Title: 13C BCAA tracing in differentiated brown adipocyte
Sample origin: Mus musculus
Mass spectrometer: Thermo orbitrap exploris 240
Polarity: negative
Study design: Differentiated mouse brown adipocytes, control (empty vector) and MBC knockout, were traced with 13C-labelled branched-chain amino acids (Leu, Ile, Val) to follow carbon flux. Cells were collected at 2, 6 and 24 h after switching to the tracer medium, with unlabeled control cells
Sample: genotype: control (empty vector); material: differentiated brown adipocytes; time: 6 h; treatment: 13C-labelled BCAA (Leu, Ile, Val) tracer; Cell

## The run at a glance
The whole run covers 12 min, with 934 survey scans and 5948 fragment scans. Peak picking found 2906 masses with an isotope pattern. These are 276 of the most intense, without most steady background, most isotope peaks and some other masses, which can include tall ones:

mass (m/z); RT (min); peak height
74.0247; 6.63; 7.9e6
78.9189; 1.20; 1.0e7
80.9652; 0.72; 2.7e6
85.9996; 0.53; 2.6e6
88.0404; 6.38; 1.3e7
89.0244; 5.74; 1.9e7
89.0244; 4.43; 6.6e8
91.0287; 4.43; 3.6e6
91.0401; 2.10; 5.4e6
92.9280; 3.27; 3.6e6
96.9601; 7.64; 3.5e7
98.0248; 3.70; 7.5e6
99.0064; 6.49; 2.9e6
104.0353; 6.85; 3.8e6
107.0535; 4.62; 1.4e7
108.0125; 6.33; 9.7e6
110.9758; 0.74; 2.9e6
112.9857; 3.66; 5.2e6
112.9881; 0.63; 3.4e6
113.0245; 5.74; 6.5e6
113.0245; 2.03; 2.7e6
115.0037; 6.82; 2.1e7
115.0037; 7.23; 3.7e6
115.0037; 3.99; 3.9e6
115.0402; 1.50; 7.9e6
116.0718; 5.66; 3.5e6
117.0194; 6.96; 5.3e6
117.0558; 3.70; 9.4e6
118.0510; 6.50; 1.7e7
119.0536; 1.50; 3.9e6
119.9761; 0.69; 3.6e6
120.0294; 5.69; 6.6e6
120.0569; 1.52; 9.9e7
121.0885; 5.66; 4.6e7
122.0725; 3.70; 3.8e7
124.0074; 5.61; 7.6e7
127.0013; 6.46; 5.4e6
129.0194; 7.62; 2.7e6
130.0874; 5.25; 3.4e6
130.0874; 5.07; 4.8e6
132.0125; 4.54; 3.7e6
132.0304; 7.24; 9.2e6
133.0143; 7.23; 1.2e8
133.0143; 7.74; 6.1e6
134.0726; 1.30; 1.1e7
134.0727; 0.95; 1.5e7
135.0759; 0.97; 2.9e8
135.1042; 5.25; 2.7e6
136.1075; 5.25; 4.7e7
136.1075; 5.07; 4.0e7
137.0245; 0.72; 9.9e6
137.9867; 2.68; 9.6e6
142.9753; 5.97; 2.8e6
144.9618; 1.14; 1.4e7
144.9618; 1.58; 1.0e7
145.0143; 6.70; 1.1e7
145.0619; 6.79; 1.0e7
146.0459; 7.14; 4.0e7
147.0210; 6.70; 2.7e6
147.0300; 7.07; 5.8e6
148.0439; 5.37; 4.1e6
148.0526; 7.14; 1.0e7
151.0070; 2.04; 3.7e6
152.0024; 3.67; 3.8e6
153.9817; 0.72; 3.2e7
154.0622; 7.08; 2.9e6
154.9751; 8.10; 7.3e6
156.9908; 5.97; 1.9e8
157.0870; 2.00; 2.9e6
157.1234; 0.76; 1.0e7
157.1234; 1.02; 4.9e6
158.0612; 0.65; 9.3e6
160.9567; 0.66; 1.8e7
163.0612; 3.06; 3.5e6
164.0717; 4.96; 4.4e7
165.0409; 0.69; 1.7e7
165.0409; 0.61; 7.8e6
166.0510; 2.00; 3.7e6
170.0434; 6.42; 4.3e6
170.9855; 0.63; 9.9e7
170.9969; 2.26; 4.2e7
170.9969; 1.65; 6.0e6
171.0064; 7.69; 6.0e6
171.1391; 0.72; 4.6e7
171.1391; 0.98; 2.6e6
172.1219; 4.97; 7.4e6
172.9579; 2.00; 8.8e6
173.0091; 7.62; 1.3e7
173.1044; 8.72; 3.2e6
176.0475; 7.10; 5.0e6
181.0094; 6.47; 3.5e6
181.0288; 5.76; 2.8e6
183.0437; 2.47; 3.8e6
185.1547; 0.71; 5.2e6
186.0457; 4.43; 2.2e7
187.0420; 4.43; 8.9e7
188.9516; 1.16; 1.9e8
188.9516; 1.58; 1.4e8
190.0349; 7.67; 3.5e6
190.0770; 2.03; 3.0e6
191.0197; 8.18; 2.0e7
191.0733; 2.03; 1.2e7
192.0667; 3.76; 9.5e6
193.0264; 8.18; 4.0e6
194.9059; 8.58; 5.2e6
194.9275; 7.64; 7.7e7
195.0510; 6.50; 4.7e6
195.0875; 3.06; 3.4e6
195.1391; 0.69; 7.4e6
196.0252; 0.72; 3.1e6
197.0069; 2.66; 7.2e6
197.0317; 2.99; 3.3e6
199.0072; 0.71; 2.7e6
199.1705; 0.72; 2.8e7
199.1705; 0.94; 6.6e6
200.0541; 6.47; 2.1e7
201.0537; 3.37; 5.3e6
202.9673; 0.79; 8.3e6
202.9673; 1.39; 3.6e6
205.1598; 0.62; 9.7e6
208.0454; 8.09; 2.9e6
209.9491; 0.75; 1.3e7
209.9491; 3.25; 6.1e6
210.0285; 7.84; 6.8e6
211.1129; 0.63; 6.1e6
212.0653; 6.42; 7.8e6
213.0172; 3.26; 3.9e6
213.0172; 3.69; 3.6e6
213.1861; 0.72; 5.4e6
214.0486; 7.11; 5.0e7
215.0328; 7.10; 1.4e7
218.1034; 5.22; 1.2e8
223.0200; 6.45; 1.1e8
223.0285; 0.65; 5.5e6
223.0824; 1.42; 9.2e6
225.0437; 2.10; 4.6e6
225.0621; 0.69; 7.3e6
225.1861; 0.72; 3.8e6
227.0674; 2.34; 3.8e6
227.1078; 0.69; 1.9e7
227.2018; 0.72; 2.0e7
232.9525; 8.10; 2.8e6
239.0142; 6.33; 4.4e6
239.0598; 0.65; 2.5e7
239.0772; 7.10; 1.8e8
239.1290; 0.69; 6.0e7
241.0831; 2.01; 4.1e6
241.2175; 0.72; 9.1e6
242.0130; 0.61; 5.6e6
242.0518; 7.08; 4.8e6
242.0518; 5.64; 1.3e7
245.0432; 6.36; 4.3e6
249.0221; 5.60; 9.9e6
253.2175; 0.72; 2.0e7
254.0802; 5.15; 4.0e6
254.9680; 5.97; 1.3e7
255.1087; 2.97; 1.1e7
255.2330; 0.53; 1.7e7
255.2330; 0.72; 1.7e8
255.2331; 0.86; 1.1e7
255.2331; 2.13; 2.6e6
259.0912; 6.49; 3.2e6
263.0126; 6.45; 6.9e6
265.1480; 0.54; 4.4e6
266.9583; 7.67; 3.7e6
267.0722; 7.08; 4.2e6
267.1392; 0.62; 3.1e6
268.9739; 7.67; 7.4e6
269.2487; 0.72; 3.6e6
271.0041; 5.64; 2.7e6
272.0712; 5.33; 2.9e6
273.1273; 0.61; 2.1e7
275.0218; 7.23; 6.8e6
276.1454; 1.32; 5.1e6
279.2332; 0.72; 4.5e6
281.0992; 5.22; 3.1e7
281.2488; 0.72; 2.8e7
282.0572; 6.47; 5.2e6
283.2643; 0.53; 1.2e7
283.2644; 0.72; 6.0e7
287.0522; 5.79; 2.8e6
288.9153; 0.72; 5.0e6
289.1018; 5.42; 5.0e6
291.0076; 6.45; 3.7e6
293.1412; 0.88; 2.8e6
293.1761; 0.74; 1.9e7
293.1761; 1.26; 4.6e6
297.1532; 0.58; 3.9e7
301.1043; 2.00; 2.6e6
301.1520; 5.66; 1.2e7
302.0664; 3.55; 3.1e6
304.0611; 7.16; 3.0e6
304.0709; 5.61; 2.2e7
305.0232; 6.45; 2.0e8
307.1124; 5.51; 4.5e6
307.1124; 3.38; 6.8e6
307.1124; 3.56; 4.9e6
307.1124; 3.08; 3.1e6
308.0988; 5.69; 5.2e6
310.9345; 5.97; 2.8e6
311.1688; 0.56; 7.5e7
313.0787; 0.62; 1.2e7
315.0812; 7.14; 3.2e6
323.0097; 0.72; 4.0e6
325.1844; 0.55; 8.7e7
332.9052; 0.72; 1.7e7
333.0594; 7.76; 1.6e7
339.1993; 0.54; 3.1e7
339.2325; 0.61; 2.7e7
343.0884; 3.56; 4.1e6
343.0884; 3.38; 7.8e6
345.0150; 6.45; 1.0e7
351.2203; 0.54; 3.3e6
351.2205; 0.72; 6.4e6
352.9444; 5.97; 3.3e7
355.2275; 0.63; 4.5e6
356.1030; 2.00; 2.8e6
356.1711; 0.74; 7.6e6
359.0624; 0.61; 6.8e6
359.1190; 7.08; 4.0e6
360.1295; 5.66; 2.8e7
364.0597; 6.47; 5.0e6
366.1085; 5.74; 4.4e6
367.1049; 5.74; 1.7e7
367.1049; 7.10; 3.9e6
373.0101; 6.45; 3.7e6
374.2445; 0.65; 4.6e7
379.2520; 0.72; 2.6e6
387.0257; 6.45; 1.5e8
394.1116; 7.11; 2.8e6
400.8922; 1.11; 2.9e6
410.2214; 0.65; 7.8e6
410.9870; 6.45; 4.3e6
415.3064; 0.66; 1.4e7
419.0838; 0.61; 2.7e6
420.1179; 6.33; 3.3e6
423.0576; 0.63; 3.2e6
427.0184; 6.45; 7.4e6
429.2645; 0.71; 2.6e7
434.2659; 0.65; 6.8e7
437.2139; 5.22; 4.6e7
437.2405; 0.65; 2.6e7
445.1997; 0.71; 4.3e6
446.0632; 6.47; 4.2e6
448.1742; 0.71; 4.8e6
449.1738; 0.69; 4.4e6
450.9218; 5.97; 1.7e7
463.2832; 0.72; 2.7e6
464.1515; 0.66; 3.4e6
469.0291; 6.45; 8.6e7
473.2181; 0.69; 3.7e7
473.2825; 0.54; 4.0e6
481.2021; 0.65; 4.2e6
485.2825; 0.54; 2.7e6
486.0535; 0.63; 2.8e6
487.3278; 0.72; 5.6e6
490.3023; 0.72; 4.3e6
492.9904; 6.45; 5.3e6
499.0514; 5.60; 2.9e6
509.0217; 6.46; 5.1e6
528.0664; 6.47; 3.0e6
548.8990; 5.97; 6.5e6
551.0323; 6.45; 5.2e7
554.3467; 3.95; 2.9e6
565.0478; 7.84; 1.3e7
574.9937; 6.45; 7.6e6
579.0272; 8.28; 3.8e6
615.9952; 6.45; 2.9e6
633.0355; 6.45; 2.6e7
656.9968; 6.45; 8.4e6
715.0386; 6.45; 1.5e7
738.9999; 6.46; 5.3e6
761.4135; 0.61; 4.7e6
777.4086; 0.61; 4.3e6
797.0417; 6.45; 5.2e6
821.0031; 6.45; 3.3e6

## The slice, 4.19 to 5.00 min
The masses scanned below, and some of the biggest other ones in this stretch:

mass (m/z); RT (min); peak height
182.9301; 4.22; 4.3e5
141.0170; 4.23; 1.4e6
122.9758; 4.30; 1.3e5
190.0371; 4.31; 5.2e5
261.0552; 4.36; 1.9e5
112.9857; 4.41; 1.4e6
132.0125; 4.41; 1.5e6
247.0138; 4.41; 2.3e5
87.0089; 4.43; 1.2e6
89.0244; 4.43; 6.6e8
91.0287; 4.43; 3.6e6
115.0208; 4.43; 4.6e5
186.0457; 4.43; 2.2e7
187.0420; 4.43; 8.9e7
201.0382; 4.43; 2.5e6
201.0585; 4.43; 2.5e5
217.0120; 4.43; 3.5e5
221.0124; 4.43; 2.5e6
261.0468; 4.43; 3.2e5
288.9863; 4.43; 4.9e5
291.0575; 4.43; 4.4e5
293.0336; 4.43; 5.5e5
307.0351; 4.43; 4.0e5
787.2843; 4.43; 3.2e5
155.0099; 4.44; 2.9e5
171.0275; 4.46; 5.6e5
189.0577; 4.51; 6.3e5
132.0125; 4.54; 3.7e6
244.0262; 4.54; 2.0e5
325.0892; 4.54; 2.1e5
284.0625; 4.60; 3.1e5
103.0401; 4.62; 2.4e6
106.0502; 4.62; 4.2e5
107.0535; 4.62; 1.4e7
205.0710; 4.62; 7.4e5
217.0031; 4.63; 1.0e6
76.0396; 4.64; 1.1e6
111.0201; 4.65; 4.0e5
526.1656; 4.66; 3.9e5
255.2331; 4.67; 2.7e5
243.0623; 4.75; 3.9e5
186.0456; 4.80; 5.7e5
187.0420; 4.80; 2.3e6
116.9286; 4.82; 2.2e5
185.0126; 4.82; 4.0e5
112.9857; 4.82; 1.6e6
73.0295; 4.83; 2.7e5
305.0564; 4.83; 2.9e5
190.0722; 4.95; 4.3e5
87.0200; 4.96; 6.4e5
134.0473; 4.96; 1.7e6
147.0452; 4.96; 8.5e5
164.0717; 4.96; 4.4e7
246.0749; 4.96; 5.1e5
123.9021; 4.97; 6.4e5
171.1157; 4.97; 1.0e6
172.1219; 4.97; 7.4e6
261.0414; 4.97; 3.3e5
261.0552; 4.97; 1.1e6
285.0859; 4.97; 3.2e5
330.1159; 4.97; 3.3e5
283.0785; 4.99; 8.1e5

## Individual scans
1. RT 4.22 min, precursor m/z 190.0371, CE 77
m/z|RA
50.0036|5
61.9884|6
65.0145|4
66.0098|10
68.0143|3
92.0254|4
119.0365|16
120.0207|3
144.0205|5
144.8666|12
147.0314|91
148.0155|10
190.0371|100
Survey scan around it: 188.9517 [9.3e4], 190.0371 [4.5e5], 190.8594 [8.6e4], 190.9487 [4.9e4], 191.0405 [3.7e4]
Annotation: Ion C7H4N5O2-, likely [M-H]- of C7H5N5O2; structure open. Class: Pteridines and derivatives.
Structure candidates for C7H5N5O2 [M-H]-, most likely first: 2-amino-4-oxo-1H-pteridine-6-carbaldehyde, Nc1nc(=O)c2nc(C=O)cnc2[nH]1, p=0.35; 7-amino-8H-pyrazino[2,3-e][1,3]diazepine-5,9-dione, Nc1nc(=O)c2nccnc2c(=O)[nH]1, p=0.09; ADG, NC(=O)C1=C2C(=O)N=C(N)N=C2N=C1, p=0.04; 2-amino-7-methylpteridine-4,6-dione, CC1=NC2=NC(N)=NC(=O)C2=NC1=O, p=0.04; none of these, p=0.48

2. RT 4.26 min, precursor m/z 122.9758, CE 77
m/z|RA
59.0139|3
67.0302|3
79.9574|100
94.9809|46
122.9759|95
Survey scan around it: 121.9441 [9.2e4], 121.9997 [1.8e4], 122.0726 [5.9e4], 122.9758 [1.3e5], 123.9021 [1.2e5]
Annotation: Ion C2H3O4S-, likely [M-H]- of C2H4O4S; structure open. Class: Organic sulfonic acids and derivatives.
Structure candidates for C2H4O4S [M-H]-, most likely first: Sulfoacetaldehyde, O=CCS(=O)(=O)O, p=0.48; oxirane-2-sulfonic acid, O=S(=O)(O)C1CO1, p=0.04; none of these, p=0.48

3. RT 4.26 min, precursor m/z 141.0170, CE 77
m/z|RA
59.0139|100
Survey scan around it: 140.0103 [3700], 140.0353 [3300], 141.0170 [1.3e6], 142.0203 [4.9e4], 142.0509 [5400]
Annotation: Ion C4H6NaO4-, likely [M+Na-2H]- of C4H8O4; structure open. Another ion of the same compound would help confirm this.

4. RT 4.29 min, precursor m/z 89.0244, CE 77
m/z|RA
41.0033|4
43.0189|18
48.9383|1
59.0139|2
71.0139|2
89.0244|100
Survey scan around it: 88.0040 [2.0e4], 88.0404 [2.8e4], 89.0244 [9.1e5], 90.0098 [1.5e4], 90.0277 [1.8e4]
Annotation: Composition C3H5O3-; not identified further.

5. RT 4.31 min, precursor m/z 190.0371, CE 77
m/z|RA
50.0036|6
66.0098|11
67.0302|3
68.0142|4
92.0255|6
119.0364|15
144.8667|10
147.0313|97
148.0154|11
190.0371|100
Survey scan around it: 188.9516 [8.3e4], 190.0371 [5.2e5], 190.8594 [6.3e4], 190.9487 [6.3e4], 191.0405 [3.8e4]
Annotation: Composition C7H4N5O2-; not identified further. Class: Pteridines and derivatives.

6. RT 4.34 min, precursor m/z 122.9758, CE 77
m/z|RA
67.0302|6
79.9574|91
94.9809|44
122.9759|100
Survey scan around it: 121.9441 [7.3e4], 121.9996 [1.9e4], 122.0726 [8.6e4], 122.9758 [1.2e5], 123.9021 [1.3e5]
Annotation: Ion C2H3O4S-, likely [M-H]- of C2H4O4S; structure open.
Structure candidates for C2H4O4S [M-H]-, most likely first: Sulfoacetaldehyde, O=CCS(=O)(=O)O, p=0.48; oxirane-2-sulfonic acid, O=S(=O)(O)C1CO1, p=0.04; none of these, p=0.48

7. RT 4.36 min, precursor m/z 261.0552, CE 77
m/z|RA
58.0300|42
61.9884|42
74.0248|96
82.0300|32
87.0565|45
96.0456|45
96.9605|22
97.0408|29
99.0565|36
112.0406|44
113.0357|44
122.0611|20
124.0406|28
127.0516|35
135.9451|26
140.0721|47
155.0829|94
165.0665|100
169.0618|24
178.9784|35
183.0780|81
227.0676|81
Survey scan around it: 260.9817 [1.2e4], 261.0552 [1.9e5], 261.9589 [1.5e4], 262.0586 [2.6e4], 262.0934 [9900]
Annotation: Composition C9H13N2O5S-; not identified further. Class: Carboxylic acids and derivatives.

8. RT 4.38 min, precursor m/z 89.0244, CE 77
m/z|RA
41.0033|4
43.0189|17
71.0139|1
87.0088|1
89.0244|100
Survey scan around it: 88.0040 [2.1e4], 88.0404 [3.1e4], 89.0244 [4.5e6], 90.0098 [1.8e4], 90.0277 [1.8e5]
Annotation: Composition C3H5O3-; not identified further.

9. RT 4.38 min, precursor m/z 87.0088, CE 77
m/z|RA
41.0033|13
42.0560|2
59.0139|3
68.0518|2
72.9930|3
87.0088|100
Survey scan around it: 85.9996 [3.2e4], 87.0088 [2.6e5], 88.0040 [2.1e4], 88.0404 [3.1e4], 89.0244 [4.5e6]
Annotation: Composition C3H3O3-; not identified further.

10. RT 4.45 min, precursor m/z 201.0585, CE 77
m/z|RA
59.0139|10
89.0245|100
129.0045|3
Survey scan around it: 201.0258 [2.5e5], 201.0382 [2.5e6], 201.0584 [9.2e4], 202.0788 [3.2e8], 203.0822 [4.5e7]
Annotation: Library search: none. Ranked ion formulas (unconfirmed): C9H13O3S- 0.24. Fragments with one fitting formula: 89.0245 C3H5O3-, 59.0139 C2H3O2-. Commonly read as 89.0245 (lactate), though other structures fit. The spectrum may be mixed.

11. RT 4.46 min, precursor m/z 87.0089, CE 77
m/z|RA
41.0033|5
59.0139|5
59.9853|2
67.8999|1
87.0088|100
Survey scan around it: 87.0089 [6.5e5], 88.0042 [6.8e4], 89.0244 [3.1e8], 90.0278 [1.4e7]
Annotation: Composition C3H3O3-; not identified further.

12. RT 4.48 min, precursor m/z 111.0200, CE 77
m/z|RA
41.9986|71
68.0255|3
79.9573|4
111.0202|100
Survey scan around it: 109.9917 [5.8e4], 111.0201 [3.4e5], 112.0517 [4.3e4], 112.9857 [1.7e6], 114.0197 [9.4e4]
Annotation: Composition C4H3N2O2-; not identified further.
Structure candidates for C4H4N2O2 [M-H]-, most likely first: Uracil, O=c1cc[nH]c(=O)[nH]1, p=0.16; none of these, p=0.84

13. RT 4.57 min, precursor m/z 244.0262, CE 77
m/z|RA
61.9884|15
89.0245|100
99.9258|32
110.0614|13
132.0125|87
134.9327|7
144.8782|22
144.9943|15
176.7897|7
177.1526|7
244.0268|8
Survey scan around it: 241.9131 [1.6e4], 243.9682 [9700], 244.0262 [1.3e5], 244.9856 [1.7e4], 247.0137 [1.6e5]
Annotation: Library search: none. No formula scored well. Fragments with one fitting formula: 89.0245 C3H5O3-. Commonly read as 89.0245 (lactate), though other structures fit.

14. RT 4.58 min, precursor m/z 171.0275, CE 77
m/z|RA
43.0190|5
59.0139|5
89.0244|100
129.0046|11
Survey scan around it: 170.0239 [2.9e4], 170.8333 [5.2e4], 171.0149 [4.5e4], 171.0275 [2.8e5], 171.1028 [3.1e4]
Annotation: Ion C5H8NaO5-, likely [M-H+HCOONa]- of C4H8O3; structure open. Another ion of the same compound would help confirm this.

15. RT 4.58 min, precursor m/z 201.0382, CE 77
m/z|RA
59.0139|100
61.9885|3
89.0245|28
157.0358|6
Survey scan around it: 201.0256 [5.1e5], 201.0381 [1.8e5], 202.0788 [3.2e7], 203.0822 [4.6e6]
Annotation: Ion C6H10NaO6-, likely [M+Na-2H]- of C6H12O6; structure open. Another ion of the same compound would help confirm this. The spectrum may be mixed.

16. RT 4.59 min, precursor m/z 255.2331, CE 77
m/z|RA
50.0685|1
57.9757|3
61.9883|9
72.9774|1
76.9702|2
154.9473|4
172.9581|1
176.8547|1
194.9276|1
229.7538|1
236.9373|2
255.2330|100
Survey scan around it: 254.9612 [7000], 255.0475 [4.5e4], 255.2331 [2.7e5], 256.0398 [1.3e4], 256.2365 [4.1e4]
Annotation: Composition C16H31O2-; not identified further.

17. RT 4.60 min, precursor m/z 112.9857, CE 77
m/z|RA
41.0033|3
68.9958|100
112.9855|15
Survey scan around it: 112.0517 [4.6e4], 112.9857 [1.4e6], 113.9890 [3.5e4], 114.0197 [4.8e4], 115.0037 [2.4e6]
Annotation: [M-H]- of C2HF3O2, probably Trifluoroacetic acid, O=C(O)C(F)(F)F. A better scan would help confirm this.
Structure candidates for C2HF3O2 [M-H]-, most likely first: Trifluoroacetic acid, O=C(O)C(F)(F)F, p=0.78; none of these, p=0.22

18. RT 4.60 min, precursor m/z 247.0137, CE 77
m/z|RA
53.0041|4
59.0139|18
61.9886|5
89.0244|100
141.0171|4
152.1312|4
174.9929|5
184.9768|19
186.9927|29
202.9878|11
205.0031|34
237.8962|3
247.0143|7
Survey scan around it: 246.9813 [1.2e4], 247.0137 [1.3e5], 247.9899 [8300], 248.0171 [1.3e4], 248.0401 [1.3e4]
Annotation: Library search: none. Ranked ion formulas (unconfirmed): C5H13O7P2- 0.52. The first would be C5H14O7P2 as [M-H]-. Precursor loses C2H2O to 205.0031, C2H4O2 to 186.9927. Fragments with one fitting formula: 89.0244 C3H5O3-, 59.0139 C2H3O2-. Commonly read as 89.0244 (lactate), though other structures fit.

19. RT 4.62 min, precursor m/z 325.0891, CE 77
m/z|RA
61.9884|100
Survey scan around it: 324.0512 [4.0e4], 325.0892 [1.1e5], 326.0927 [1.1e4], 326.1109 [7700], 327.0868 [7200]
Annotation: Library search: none. Ranked ion formulas (unconfirmed): C10H17N2O10- 0.74.

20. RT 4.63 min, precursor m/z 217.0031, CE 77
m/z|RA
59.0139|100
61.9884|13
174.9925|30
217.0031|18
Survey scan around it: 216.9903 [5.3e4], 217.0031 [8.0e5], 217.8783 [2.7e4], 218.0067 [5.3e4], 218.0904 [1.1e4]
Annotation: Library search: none. No formula scored well. Precursor loses C2H2O to 174.9925. Fragments with one fitting formula: 59.0139 C2H3O2-.

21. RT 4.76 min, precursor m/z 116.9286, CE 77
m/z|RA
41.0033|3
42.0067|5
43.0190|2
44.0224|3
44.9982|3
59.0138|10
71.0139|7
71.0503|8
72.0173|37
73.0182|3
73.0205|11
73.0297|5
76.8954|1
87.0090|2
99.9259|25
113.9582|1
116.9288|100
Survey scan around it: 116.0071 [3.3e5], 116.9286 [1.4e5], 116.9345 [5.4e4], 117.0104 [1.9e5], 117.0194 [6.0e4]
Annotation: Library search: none. No formula scored well. The spectrum may be mixed.

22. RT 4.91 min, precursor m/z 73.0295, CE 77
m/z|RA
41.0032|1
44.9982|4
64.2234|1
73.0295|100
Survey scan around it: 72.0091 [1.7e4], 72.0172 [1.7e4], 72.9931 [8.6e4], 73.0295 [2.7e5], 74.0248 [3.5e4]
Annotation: Ion C3H5O2-, likely [M-H]- of C3H6O2; structure open.
Structure candidates for C3H6O2 [M-H]-, most likely first: propionate, CCC(=O)O, p=0.26; Hydroxyacetone, CC(=O)CO, p=0.08; Methyl acetate, COC(C)=O, p=0.05; none of these, p=0.61

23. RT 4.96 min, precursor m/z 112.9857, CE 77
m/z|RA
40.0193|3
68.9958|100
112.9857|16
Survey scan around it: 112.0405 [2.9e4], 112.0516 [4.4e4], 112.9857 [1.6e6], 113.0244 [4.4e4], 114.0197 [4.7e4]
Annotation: [M-H]- of C2HF3O2, probably Trifluoroacetic acid, O=C(O)C(F)(F)F. Class: Carboxylic acids and derivatives.
Structure candidates for C2HF3O2 [M-H]-, most likely first: Trifluoroacetic acid, O=C(O)C(F)(F)F, p=0.82; none of these, p=0.18

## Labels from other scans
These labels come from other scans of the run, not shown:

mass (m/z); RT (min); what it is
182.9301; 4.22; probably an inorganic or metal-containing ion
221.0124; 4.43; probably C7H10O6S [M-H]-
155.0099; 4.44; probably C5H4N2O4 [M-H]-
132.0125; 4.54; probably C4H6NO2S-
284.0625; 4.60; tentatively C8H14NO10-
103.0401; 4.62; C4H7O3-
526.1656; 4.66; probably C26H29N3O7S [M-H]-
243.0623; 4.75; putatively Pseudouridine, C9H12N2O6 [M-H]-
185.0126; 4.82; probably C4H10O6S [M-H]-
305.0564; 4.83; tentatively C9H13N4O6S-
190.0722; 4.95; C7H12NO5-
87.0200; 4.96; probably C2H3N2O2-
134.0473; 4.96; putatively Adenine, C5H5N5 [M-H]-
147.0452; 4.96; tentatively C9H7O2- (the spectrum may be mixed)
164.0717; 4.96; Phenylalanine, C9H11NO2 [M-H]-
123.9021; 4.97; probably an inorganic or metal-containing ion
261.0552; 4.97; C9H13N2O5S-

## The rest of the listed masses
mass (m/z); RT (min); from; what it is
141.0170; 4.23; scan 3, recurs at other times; probably C4H8O4 [M+Na-2H]- (perhaps background, or a peak's tail)
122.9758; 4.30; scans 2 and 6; probably C2H4O4S [M-H]-
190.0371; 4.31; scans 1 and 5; probably C7H5N5O2 [M-H]-
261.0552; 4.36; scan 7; C9H13N2O5S-
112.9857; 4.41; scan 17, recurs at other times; likely Trifluoroacetic acid, C2HF3O2 [M-H]-, usually a lab contaminant (perhaps background, or a peak's tail)
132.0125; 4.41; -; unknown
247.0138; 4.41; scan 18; unknown
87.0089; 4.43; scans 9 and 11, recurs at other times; C3H3O3- (perhaps background, or a peak's tail)
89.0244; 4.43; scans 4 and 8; C3H5O3-
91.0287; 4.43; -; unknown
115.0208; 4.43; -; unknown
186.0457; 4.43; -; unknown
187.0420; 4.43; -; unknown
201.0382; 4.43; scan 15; probably C6H12O6 [M+Na-2H]- (the spectrum may be mixed)
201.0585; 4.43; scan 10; unknown
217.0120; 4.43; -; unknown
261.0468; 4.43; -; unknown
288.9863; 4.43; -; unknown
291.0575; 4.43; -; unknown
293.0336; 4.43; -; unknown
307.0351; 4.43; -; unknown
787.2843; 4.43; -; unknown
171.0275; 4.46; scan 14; probably C4H8O3 [M-H+HCOONa]-
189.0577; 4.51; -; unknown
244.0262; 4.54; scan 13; unknown
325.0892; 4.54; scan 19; unknown
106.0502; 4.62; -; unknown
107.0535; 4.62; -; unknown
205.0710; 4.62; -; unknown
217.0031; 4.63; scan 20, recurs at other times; unknown (perhaps background, or a peak's tail)
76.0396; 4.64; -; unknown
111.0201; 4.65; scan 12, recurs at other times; C4H3N2O2- (perhaps background, or a peak's tail)
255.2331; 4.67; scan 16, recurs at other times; probably C16H31O2- (perhaps background, or a peak's tail)
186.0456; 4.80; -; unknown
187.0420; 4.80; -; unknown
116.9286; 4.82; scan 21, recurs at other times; unknown (perhaps background, or a peak's tail)
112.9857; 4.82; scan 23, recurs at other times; likely Trifluoroacetic acid, C2HF3O2 [M-H]-, usually a lab contaminant (perhaps background, or a peak's tail)
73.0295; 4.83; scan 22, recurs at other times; probably C3H6O2 [M-H]- (perhaps background, or a peak's tail)
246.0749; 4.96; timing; probably [M-H+CH3COONa]- of the molecule that gives 164.0717 (Phenylalanine)
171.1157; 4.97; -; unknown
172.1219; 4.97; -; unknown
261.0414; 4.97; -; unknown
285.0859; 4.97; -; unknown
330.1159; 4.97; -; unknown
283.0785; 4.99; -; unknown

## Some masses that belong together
- At 4.96 min, 2 masses probably come from one molecule, Phenylalanine (C9H11NO2): 164.0717 [M-H]- and 246.0749 [M-H+CH3COONa]-.